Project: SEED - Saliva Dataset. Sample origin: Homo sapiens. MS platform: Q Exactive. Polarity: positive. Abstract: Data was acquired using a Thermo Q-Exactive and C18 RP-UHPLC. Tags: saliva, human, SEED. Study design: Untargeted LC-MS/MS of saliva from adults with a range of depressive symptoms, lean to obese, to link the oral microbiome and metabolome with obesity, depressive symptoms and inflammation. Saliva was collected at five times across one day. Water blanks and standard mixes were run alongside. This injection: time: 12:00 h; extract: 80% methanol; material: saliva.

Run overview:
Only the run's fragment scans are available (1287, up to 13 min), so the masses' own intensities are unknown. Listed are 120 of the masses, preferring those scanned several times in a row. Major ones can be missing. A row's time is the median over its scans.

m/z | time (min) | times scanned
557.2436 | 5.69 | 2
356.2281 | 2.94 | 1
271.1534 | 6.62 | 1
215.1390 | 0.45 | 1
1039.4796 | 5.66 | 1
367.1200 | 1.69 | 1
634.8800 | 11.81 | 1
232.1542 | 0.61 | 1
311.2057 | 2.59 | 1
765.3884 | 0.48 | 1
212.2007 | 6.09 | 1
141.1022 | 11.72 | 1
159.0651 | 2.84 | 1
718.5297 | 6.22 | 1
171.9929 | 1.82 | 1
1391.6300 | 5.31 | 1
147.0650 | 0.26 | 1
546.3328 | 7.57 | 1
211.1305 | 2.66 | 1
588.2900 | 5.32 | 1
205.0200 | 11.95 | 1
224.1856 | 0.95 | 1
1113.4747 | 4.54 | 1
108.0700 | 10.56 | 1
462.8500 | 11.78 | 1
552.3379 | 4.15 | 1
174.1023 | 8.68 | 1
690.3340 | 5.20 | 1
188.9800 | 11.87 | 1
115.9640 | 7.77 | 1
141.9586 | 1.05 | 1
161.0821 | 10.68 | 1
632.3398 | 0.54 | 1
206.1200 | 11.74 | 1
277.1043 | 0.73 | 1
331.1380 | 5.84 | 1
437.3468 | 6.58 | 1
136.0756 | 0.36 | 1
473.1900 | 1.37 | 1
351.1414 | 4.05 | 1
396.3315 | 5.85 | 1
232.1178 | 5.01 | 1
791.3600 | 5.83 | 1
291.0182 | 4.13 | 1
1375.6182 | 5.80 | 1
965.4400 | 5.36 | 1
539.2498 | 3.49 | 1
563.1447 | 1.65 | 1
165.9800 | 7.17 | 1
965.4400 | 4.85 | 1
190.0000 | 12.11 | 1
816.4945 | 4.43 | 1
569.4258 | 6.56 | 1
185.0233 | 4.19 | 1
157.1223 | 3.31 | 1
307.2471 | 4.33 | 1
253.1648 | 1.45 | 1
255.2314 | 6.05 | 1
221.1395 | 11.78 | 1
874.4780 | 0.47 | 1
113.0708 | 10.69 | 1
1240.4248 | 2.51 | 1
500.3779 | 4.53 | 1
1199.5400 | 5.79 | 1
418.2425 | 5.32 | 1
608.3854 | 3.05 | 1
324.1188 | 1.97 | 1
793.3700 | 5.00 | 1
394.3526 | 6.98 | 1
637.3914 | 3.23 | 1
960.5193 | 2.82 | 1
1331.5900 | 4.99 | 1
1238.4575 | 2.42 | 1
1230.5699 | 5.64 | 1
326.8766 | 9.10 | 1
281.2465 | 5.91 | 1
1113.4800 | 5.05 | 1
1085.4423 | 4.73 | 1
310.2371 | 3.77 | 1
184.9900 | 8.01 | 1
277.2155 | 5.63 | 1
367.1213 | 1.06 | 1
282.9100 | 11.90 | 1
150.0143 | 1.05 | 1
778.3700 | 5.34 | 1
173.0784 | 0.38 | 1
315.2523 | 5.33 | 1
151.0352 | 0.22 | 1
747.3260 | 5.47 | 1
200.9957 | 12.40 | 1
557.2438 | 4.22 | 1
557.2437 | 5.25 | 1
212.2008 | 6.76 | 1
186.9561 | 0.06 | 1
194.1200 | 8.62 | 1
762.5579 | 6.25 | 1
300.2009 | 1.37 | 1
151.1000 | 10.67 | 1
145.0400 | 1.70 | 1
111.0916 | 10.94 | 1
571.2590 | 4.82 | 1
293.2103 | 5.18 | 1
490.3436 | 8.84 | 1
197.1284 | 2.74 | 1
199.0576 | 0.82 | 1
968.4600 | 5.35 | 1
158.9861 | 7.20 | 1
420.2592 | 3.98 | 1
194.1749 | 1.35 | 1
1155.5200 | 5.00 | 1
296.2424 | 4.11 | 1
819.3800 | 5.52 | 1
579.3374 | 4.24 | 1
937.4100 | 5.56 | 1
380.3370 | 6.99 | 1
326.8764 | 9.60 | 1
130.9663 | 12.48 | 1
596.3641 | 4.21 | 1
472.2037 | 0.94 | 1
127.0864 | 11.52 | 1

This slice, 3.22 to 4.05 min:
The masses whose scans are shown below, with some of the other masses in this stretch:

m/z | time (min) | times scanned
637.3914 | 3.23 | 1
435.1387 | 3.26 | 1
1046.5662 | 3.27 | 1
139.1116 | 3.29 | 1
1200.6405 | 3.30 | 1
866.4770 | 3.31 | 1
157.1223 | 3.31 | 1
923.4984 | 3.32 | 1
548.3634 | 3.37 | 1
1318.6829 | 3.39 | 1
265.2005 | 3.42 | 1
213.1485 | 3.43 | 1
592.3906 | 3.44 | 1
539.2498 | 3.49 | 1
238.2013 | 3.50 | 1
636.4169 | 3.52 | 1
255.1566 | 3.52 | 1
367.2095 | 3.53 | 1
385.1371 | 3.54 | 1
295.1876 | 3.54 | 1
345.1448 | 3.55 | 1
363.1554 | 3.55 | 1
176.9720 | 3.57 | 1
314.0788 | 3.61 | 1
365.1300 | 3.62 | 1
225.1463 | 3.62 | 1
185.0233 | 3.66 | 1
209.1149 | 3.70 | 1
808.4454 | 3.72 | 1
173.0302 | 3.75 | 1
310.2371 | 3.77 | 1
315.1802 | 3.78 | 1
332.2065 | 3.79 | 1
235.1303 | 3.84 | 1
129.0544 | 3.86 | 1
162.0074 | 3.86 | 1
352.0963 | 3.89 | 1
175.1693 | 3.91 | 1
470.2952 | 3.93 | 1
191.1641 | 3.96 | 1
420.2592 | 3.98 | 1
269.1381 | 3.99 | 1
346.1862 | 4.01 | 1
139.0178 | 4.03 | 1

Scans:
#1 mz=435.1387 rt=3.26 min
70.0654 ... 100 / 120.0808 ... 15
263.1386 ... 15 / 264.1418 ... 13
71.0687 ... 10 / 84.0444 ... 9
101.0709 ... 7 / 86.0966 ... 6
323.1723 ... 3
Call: By mass alone: 120.0808 C8H10N+, 101.0709 C4H9N2O+, 86.0966 C5H12N+, 84.0444 C4H6NO+, 70.0654 C4H8N+. Commonly read as 120.0808 (phenylalanine immonium), 70.0654 (proline immonium), though other structures fit.

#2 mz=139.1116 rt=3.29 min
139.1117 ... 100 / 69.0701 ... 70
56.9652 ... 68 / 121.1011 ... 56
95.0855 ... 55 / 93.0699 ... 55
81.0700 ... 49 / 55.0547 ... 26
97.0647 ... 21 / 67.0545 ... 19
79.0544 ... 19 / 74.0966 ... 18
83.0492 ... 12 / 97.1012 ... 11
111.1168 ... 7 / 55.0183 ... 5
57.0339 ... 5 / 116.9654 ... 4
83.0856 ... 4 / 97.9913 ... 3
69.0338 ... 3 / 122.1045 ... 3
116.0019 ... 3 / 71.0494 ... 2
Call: The ion is C9H15O+. Estimated probability 1.00.
Peak formulas, by exact mass: 55.0183 C3H3O+ (C6H12 lost) | 55.0547 C4H7+ (C5H8O lost) | 57.0339 C3H5O+ (C6H10 lost) | 67.0545 C5H7+ (C4H8O lost) | 69.0338 C4H5O+ (C5H10 lost) | 69.0701 C5H9+ (C4H6O lost) | 79.0544 C6H7+ (C3H8O lost) | 81.0700 C6H9+ (C3H6O lost) | 83.0492 C5H7O+ (C4H8 lost) | 83.0856 C6H11+ (C3H4O lost) | 93.0699 C7H9+ (C2H6O lost) | 95.0855 C7H11+ (C2H4O lost) | 97.0647 C6H9O+ (C3H6 lost) | 97.1012 C7H13+ (C2H2O lost) | 111.1168 C8H15+ (CO lost) | 121.1011 C9H13+ (H2O lost) | 139.1117 precursor
Ranked candidates: Trans,cis-2,6-Nonadienal, CCC=CCCC=CC=O as [M+H]+, p=10% | 4-Hydroxynonenal, CCCCCC(O)C=CC=O as [M+H-H2O]+, p=5% | 2-prop-2-enylcyclohexan-1-one, C=CCC1CCCCC1=O as [M+H]+, p=3% | none of these, p=82%

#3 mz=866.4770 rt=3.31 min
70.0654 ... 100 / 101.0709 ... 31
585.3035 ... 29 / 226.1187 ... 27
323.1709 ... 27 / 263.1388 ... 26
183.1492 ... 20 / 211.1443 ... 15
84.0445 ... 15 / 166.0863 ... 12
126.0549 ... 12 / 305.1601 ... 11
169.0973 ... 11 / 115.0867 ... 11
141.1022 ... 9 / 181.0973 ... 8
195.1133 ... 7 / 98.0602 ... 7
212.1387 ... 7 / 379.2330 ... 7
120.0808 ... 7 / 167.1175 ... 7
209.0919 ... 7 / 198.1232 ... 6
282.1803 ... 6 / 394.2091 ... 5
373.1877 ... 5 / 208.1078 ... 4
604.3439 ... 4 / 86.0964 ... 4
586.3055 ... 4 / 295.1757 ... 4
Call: Likely formula C43H63N9O10 ([M+H]+, ion C43H64N9O10+). Estimated probability 0.94.
Peak formulas, by exact mass: 70.0654 C4H8N+ | 84.0445 C4H6NO+ | 86.0964 C5H12N+ | 98.0602 C5H8NO+ | 101.0709 C4H9N2O+ | 115.0867 C5H11N2O+ | 120.0808 C8H10N+ | 126.0549 C6H8NO2+ | 141.1022 C7H13N2O+ | 166.0863 C9H12NO2+ | 167.1175 C9H15N2O+ | 169.0973 C8H13N2O2+ | 181.0973 C9H13N2O2+ | 183.1492 C10H19N2O+ | 195.1133 C10H15N2O2+ | 198.1232 C9H16N3O2+ | 208.1078 C10H14N3O2+ | 209.0919 C10H13N2O3+ | 211.1443 C11H19N2O2+ | 212.1387 C10H18N3O2+ | 226.1187 C10H16N3O3+ | 263.1388 C14H19N2O3+ | 282.1803 C14H24N3O3+

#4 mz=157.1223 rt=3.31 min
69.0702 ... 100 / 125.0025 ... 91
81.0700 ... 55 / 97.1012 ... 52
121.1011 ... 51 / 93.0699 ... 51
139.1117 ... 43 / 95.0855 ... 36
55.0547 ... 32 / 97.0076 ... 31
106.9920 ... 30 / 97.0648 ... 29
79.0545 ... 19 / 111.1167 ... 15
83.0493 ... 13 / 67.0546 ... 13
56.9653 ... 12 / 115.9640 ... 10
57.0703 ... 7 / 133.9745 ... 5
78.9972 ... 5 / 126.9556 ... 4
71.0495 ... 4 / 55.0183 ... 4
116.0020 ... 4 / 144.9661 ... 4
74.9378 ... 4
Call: [M+H]+ of C9H16O2; a weak lead is Delta-nonalactone, CCCCC1CCCC(=O)O1 or something close to it. Estimated probability 0.50.
Peak formulas, by exact mass: 55.0183 C3H3O+ | 55.0547 C4H7+ | 57.0703 C4H9+ | 67.0546 C5H7+ (C4H10O2 lost) | 69.0702 C5H9+ (C4H8O2 lost) | 71.0495 C4H7O+ (C5H10O lost) | 79.0545 C6H7+ | 81.0700 C6H9+ (C3H8O2 lost) | 83.0493 C5H7O+ (C4H10O lost) | 93.0699 C7H9+ | 95.0855 C7H11+ (C2H6O2 lost) | 97.0648 C6H9O+ (C3H8O lost) | 97.1012 C7H13+ (C2H4O2 lost) | 111.1167 C8H15+ (CH2O2 lost) | 121.1011 C9H13+ (2 H2O lost) | 139.1117 C9H15O+ (H2O lost)
Ranked candidates for C9H16O2 [M+H]+: Delta-nonalactone, CCCCC1CCCC(=O)O1, p=28% | -Nonanolactone, CCCCCC1CCC(=O)O1, p=14% | 3-Methyl-4-octanolide, CCCCC1OC(=O)CC1C, p=5% | 4-Hydroxynonenal, CCCCCC(O)C=CC=O, p=3% | none of these, p=50%

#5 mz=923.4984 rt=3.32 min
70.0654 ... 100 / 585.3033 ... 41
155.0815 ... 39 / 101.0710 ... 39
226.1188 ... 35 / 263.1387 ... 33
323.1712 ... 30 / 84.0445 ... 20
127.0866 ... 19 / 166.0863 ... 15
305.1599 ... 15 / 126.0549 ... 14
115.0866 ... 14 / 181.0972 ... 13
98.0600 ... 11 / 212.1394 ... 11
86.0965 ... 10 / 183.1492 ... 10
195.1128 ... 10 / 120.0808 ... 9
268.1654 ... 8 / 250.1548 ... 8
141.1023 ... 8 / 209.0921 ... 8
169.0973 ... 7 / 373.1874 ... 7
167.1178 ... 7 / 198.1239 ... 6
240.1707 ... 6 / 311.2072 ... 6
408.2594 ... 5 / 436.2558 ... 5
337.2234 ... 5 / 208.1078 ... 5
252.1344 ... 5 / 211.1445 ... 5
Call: Likely formula C45H66N10O11 ([M+H]+, ion C45H67N10O11+). Estimated probability 0.86.
Peak formulas, by exact mass: 70.0654 C4H8N+ | 84.0445 C4H6NO+ | 86.0965 C5H12N+ | 98.0600 C5H8NO+ | 101.0710 C4H9N2O+ | 115.0866 C5H11N2O+ | 120.0808 C8H10N+ | 126.0549 C6H8NO2+ | 127.0866 C6H11N2O+ | 141.1023 C7H13N2O+ | 155.0815 C7H11N2O2+ | 166.0863 C9H12NO2+ | 167.1178 C9H15N2O+ | 169.0973 C8H13N2O2+ | 181.0972 C9H13N2O2+ | 183.1492 C10H19N2O+ | 195.1128 C10H15N2O2+ | 198.1239 C9H16N3O2+ | 208.1078 C10H14N3O2+ | 209.0921 C10H13N2O3+ | 211.1445 C11H19N2O2+ | 212.1394 C10H18N3O2+ | 226.1188 C10H16N3O3+ | 240.1707 C12H22N3O2+ | 250.1548 C13H20N3O2+ | 252.1344 C12H18N3O3+ | 263.1387 C14H19N2O3+ | 268.1654 C13H22N3O3+

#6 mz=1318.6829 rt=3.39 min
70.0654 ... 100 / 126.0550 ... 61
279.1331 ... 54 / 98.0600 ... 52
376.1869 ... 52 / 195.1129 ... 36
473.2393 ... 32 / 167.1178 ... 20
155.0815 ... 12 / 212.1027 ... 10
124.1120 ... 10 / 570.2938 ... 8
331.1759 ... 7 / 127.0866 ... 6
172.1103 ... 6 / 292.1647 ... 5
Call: By mass alone: 124.1120 C8H14N+, 70.0654 C4H8N+. Commonly read as 70.0654 (proline immonium), though other structures fit.

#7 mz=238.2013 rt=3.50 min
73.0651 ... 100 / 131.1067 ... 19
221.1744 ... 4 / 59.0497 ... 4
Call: Likely formula C11H24O4 ([M+NH4]+, ion C11H28NO4+). Estimated probability 0.99. Class: Organooxygen compounds.
Peak formulas, by exact mass: 59.0497 C3H7O+ | 73.0651 C4H9O+ | 221.1744 C11H25O4+ (NH3 lost)
Ranked candidates for C11H24O4 [M+NH4]+: 1-methoxy-3-[3-(3-methoxypropoxy)propoxy]propane, COCCCOCCCOCCCOC, p=12% | CCOC(C)OCC(C)OC(C)OCC, p=8% | 1-methoxy-2-[2-(2-methoxypropoxy)propoxy]propane, COCC(C)OCC(C)OCC(C)OC, p=5% | COCC(C)OCC(C)OC(C)COC (in silico), p=4% | none of these, p=71%

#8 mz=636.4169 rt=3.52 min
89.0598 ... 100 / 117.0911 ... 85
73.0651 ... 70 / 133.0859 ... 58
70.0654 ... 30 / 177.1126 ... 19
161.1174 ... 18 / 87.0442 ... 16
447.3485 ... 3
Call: The ion is C28H62NO14+. Estimated probability 0.91. Class: Organooxygen compounds.
Peak formulas, by exact mass: 73.0651 C4H9O+ | 87.0442 C4H7O2+ | 89.0598 C4H9O2+ | 117.0911 C6H13O2+ | 133.0859 C6H13O3+ | 161.1174 C8H17O3+ | 177.1126 C8H17O4+

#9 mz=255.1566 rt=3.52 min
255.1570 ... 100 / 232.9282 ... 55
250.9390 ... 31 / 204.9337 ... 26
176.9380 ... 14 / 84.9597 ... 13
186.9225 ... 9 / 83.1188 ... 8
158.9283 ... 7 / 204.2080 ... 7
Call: Likely inorganic or metal-containing ion. Estimated probability 0.80.

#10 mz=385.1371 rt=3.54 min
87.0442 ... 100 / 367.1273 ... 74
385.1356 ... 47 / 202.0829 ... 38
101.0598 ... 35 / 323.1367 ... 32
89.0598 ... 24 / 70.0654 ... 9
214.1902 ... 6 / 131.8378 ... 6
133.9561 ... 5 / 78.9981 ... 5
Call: Tentative formulas, best first: C18H22N2NaO6+, score 0.28. Precursor loses H2O to 367.1273. By mass alone: 101.0598 C5H9O2+, 89.0598 C4H9O2+, 87.0442 C4H7O2+, 70.0654 C4H8N+. Commonly read as 89.0598 (polyethylene glycol unit), though other structures fit.

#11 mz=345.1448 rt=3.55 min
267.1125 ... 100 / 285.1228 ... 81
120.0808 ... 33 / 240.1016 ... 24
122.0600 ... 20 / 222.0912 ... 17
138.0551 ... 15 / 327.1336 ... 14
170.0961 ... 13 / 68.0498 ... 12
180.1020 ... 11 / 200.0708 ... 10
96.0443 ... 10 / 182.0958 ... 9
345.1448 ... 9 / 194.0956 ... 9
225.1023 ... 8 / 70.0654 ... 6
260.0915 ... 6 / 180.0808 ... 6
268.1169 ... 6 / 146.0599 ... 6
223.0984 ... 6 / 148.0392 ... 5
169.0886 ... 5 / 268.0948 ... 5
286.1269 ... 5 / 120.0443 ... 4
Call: Tentative formulas, best first: C18H21N2O5+, score 0.74. If right, neutral C18H20N2O5, [M+H]+. Under C18H21N2O5+: fragment formulas: 327.1336 C18H19N2O4+, 285.1228 C16H17N2O3+, 267.1125 C16H15N2O2+, 260.0915 C14H14NO4+, 240.1016 C15H14NO2+, 225.1023 C14H13N2O+, 222.0912 C15H12NO+, 200.0708 C12H10NO2+, 194.0956 C14H12N+, 182.0958 C13H12N+, 180.1020 C10H14NO2+, 180.0808 C13H10N+, 170.0961 C12H12N+, 148.0392 C8H6NO2+, 146.0599 C9H8NO+, 138.0551 C7H8NO2+, 122.0600 C7H8NO+, 120.0808 C8H10N+, 120.0443 C7H6NO+, 96.0443 C5H6NO+, 70.0654 C4H8N+, 68.0498 C4H6N+. Precursor loses H2O to 327.1336, C2H4O2 to 285.1228.

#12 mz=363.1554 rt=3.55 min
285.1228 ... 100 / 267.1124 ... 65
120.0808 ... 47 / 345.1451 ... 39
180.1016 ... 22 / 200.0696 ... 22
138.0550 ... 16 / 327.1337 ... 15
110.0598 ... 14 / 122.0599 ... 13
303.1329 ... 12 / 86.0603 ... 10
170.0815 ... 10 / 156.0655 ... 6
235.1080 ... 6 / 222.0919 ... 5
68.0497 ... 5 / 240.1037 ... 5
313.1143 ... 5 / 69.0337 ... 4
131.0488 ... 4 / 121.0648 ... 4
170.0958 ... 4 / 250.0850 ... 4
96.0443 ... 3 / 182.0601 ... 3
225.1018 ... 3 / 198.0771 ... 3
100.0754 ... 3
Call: Ion formula probably C18H23N2O6+. Estimated probability 0.57.
Peak formulas, by exact mass: 68.0497 C4H6N+ | 69.0337 C4H5O+ | 86.0603 C4H8NO+ | 110.0598 C6H8NO+ | 120.0808 C8H10N+ | 121.0648 C8H9O+ | 122.0599 C7H8NO+ | 131.0488 C9H7O+ | 138.0550 C7H8NO2+ | 156.0655 C7H10NO3+ | 170.0815 C8H12NO3+ | 180.1016 C10H14NO2+ | 200.0696 C12H10NO2+ | 222.0919 C15H12NO+ | 235.1080 C12H15N2O3+ | 267.1124 C16H15N2O2+ | 285.1228 C16H17N2O3+ (C2H6O3 lost) | 303.1329 C16H19N2O4+ (C2H4O2 lost) | 327.1337 C18H19N2O4+ (2 H2O lost) | 345.1451 C18H21N2O5+ (H2O lost)

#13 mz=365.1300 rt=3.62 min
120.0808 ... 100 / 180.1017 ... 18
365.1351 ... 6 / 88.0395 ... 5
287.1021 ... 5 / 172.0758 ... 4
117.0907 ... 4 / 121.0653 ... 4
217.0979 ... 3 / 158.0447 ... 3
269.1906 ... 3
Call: Tentative formulas, best first: C12H21N4O9+, score 0.46. By mass alone: 120.0808 C8H10N+, 88.0395 C3H6NO2+. Commonly read as 120.0808 (phenylalanine immonium), though other structures fit.

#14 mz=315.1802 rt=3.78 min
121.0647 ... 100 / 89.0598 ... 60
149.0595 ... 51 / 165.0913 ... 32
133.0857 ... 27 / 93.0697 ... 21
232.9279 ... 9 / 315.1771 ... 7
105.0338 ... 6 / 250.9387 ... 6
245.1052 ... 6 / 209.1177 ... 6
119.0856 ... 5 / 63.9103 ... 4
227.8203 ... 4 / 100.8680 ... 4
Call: Likely 2-[2-[2-[2-(2-phenoxyethoxy)ethoxy]ethoxy]ethoxy]ethanol, OCCOCCOCCOCCOCCOc1ccccc1 (C16H26O6, [M+H]+). Estimated probability 0.72. Class: Phenol ethers.
Peak formulas, by exact mass: 89.0598 C4H9O2+ (piece *CCOCCO) | 93.0697 C7H9+ | 105.0338 C7H5O+ | 119.0856 C9H11+ | 121.0647 C8H9O+ (piece *CCOc1ccccc1) | 133.0857 C6H13O3+ (piece *CCOCCOCCO) | 149.0595 C9H9O2+ | 165.0913 C10H13O2+ (piece *CCOCCOc1ccccc1) | 209.1177 C12H17O3+ (piece *CCOCCOCCOc1ccccc1) | 315.1771 precursor
Ranked candidates for C16H26O6 [M+H]+: 2-[2-[2-[2-(2-phenoxyethoxy)ethoxy]ethoxy]ethoxy]ethanol, OCCOCCOCCOCCOCCOc1ccccc1, p=72% | none of these, p=28%

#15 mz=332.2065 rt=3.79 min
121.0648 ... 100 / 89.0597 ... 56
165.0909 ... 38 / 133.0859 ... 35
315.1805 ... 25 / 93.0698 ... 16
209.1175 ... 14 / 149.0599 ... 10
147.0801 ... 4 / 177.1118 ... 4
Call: Comes out with scan 14, and together they fit one molecule, C16H26O6, as [M+H]+ there and [M+NH4]+ here. So this ion is probably C16H30NO6+.
Peak formulas, by exact mass: 89.0597 C4H9O2+ | 93.0698 C7H9+ | 121.0648 C8H9O+ | 133.0859 C6H13O3+ | 147.0801 C10H11O+ | 149.0599 C9H9O2+ | 165.0909 C10H13O2+ | 315.1805 C16H27O6+ (NH3 lost)

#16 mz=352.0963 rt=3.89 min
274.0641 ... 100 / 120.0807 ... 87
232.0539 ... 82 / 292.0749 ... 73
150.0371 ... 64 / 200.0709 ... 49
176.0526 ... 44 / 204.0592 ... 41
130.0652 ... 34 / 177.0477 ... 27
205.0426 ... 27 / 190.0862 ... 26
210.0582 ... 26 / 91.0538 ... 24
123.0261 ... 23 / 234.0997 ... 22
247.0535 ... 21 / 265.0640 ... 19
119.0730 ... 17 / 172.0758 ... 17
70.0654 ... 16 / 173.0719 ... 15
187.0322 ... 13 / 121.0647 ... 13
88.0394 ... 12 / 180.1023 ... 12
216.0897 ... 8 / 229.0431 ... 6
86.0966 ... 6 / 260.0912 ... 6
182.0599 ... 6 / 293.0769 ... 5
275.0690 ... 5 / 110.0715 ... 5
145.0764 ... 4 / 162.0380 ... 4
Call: Likely formula C15H17N3O5S ([M+H]+, ion C15H18N3O5S+). Estimated probability 0.87. Class: Carboxylic acids and derivatives.
Peak formulas, by exact mass: 70.0654 C4H8N+ | 86.0966 C5H12N+ | 88.0394 C3H6NO2+ | 91.0538 C7H7+ | 110.0715 C5H8N3+ | 119.0730 C8H9N+• | 120.0807 C8H10N+ | 121.0647 C8H9O+ | 123.0261 C7H7S+ | 130.0652 C9H8N+ | 145.0764 C9H9N2+ | 150.0371 C8H8NS+ | 162.0380 C9H8NS+ | 172.0758 C11H10NO+ | 173.0719 C10H9N2O+ | 176.0526 C10H10NS+ | 177.0477 C9H9N2S+ | 180.1023 C10H14NO2+ | 187.0322 C10H7N2S+ | 190.0862 C11H12NO2+ | 204.0592 C10H10N3S+ | 205.0426 C10H9N2OS+ | 210.0582 C10H12NO2S+ | 229.0431 C12H9N2OS+ | 232.0539 C11H10N3OS+ | 234.0997 C12H14N2O3+• | 247.0535 C12H11N2O2S+ | 260.0912 C14H14NO4+ (CH4N2OS lost) | 265.0640 C12H13N2O3S+ (C3H5NO2 lost) | 274.0641 C13H12N3O2S+ (C2H6O3 lost) | 292.0749 C13H14N3O3S+ (C2H4O2 lost)

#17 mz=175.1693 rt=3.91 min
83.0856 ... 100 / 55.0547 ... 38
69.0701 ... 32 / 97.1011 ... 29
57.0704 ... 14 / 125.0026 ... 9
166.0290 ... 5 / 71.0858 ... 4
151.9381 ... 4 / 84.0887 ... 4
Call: Likely formula C10H22O2 ([M+H]+, ion C10H23O2+). Estimated probability 0.98.
Peak formulas, by exact mass: 55.0547 C4H7+ | 57.0704 C4H9+ | 69.0701 C5H9+ | 71.0858 C5H11+ | 83.0856 C6H11+ | 97.1011 C7H13+
Ranked candidates for C10H22O2 [M+H]+: 1,10-Decanediol, OCCCCCCCCCCO, p=7% | 3,7-dimethyloctane-1,7-diol, CC(CCO)CCCC(C)(C)O, p=4% | none of these, p=89%

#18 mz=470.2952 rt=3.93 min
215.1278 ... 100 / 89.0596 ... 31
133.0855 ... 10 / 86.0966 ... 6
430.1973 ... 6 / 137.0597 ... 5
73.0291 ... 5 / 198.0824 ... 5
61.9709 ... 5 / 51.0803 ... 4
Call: Likely formula C21H40O10 ([M+NH4]+, ion C21H44NO10+). Estimated probability 0.91.
Peak formulas, by exact mass: 73.0291 C3H5O2+ | 89.0596 C4H9O2+ | 133.0855 C6H13O3+ | 137.0597 C8H9O2+ | 215.1278 C11H19O4+
Ranked candidates for C21H40O10 [M+NH4]+: O=C(O)CCCCCCCC(=O)OCCOCCOCCOCCOCCOCCO (in silico), p=21% | none of these, p=79%

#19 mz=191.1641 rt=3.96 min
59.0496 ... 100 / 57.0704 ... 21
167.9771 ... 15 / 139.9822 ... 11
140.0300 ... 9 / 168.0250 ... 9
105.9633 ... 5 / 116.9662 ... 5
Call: Likely formula C10H22O3 ([M+H]+, ion C10H23O3+). Estimated probability 0.99. Class: Organooxygen compounds.
Peak formulas, by exact mass: 57.0704 C4H9+ | 59.0496 C3H7O+
Ranked candidates for C10H22O3 [M+H]+: 1-(1-butoxypropan-2-yloxy)propan-2-ol, CCCCOCC(C)OCC(C)O, p=21% | 3-(3-butoxypropoxy)propan-1-ol, CCCCOCCCOCCCO (in silico), p=5% | 2-(2-butoxypropoxy)propan-1-ol, CCCCOC(C)COC(C)CO, p=4% | none of these, p=70%

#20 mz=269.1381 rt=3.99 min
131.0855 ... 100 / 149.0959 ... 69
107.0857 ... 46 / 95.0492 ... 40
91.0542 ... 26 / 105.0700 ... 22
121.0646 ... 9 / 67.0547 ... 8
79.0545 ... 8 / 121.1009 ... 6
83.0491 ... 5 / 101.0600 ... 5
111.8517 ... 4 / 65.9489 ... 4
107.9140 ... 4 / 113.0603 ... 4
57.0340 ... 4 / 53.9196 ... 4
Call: Likely formula C14H20O5 ([M+H]+, ion C14H21O5+). Estimated probability 0.84.
Peak formulas, by exact mass: 67.0547 C5H7+ | 79.0545 C6H7+ | 83.0491 C5H7O+ | 91.0542 C7H7+ | 95.0492 C6H7O+ | 101.0600 C5H9O2+ | 105.0700 C8H9+ | 107.0857 C8H11+ | 113.0603 C6H9O2+ | 121.0646 C8H9O+ | 121.1009 C9H13+ | 131.0855 C10H11+ | 149.0959 C10H13O+

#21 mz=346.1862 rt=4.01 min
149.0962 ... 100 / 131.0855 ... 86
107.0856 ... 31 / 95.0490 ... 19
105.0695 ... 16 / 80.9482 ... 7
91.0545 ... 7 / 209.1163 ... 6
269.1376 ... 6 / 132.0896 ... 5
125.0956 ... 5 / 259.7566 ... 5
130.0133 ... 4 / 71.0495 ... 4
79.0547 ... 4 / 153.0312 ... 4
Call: Likely formula C16H24O7 ([M+NH4]+, ion C16H28NO7+). Estimated probability 0.97.
Peak formulas, by exact mass: 71.0495 C4H7O+ | 91.0545 C7H7+ | 95.0490 C6H7O+ | 105.0695 C8H9+ | 107.0856 C8H11+ | 125.0956 C8H13O+ | 131.0855 C10H11+ | 149.0962 C10H13O+ | 209.1163 C12H17O3+ | 269.1376 C14H21O5+ (C2H7NO2 lost)

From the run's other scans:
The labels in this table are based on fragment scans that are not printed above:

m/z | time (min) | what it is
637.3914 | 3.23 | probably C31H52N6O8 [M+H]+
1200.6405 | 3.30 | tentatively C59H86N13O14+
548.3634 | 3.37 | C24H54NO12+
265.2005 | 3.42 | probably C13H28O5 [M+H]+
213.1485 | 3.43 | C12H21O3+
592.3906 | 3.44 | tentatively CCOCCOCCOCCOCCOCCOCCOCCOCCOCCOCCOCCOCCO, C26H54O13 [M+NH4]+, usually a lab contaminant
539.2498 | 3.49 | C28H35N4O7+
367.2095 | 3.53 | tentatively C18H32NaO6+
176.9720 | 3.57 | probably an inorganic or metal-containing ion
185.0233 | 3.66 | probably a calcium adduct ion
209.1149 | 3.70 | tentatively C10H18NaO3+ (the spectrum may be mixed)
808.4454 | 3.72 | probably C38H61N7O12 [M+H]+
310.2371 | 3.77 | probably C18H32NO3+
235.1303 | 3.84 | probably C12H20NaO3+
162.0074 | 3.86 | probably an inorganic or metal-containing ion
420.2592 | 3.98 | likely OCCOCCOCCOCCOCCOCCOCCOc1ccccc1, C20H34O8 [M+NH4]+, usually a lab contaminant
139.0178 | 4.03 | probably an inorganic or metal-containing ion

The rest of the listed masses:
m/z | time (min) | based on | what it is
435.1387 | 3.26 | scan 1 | unassigned
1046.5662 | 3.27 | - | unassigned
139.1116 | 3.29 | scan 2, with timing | probably [M+H-H2O]+ of the molecule that gives 157.1223 (tentatively Delta-nonalactone or an isomer)
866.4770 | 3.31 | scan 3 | probably C43H63N9O10 [M+H]+
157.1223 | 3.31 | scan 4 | tentatively Delta-nonalactone or an isomer, C9H16O2 [M+H]+
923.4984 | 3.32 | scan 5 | probably C45H66N10O11 [M+H]+
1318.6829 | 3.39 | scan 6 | unassigned
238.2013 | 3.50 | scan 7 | probably C11H24O4 [M+NH4]+
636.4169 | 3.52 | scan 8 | C28H62NO14+
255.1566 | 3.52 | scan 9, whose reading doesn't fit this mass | unassigned
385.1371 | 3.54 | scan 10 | unassigned
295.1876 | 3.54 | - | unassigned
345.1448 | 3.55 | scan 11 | unassigned
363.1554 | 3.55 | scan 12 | tentatively C18H23N2O6+
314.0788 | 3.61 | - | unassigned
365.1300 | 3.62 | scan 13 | unassigned
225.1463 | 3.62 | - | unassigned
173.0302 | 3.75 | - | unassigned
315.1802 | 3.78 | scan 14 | likely 2-[2-[2-[2-(2-phenoxyethoxy)ethoxy]ethoxy]ethoxy]ethanol, C16H26O6 [M+H]+, usually a lab contaminant
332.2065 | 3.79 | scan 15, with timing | probably [M+NH4]+ of the molecule that gives 315.1802 (C16H26O6), usually a lab contaminant
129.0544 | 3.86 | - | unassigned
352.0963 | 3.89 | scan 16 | probably C15H17N3O5S [M+H]+
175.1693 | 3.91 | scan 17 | probably C10H22O2 [M+H]+
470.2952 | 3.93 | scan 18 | probably C21H40O10 [M+NH4]+
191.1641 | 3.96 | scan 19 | probably C10H22O3 [M+H]+
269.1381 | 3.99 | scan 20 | probably C14H20O5 [M+H]+
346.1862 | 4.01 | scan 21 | probably C16H24O7 [M+NH4]+

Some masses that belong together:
- At 3.31 min, 2 masses probably come from one molecule, tentatively Delta-nonalactone or an isomer (C9H16O2): 157.1223 [M+H]+ and 139.1116 [M+H-H2O]+.
- At 3.78 min, 2 masses probably come from one molecule, likely 2-[2-[2-[2-(2-phenoxyethoxy)ethoxy]ethoxy]ethoxy]ethanol (C16H26O6), usually a lab contaminant: 315.1802 [M+H]+ and 332.2065 [M+NH4]+.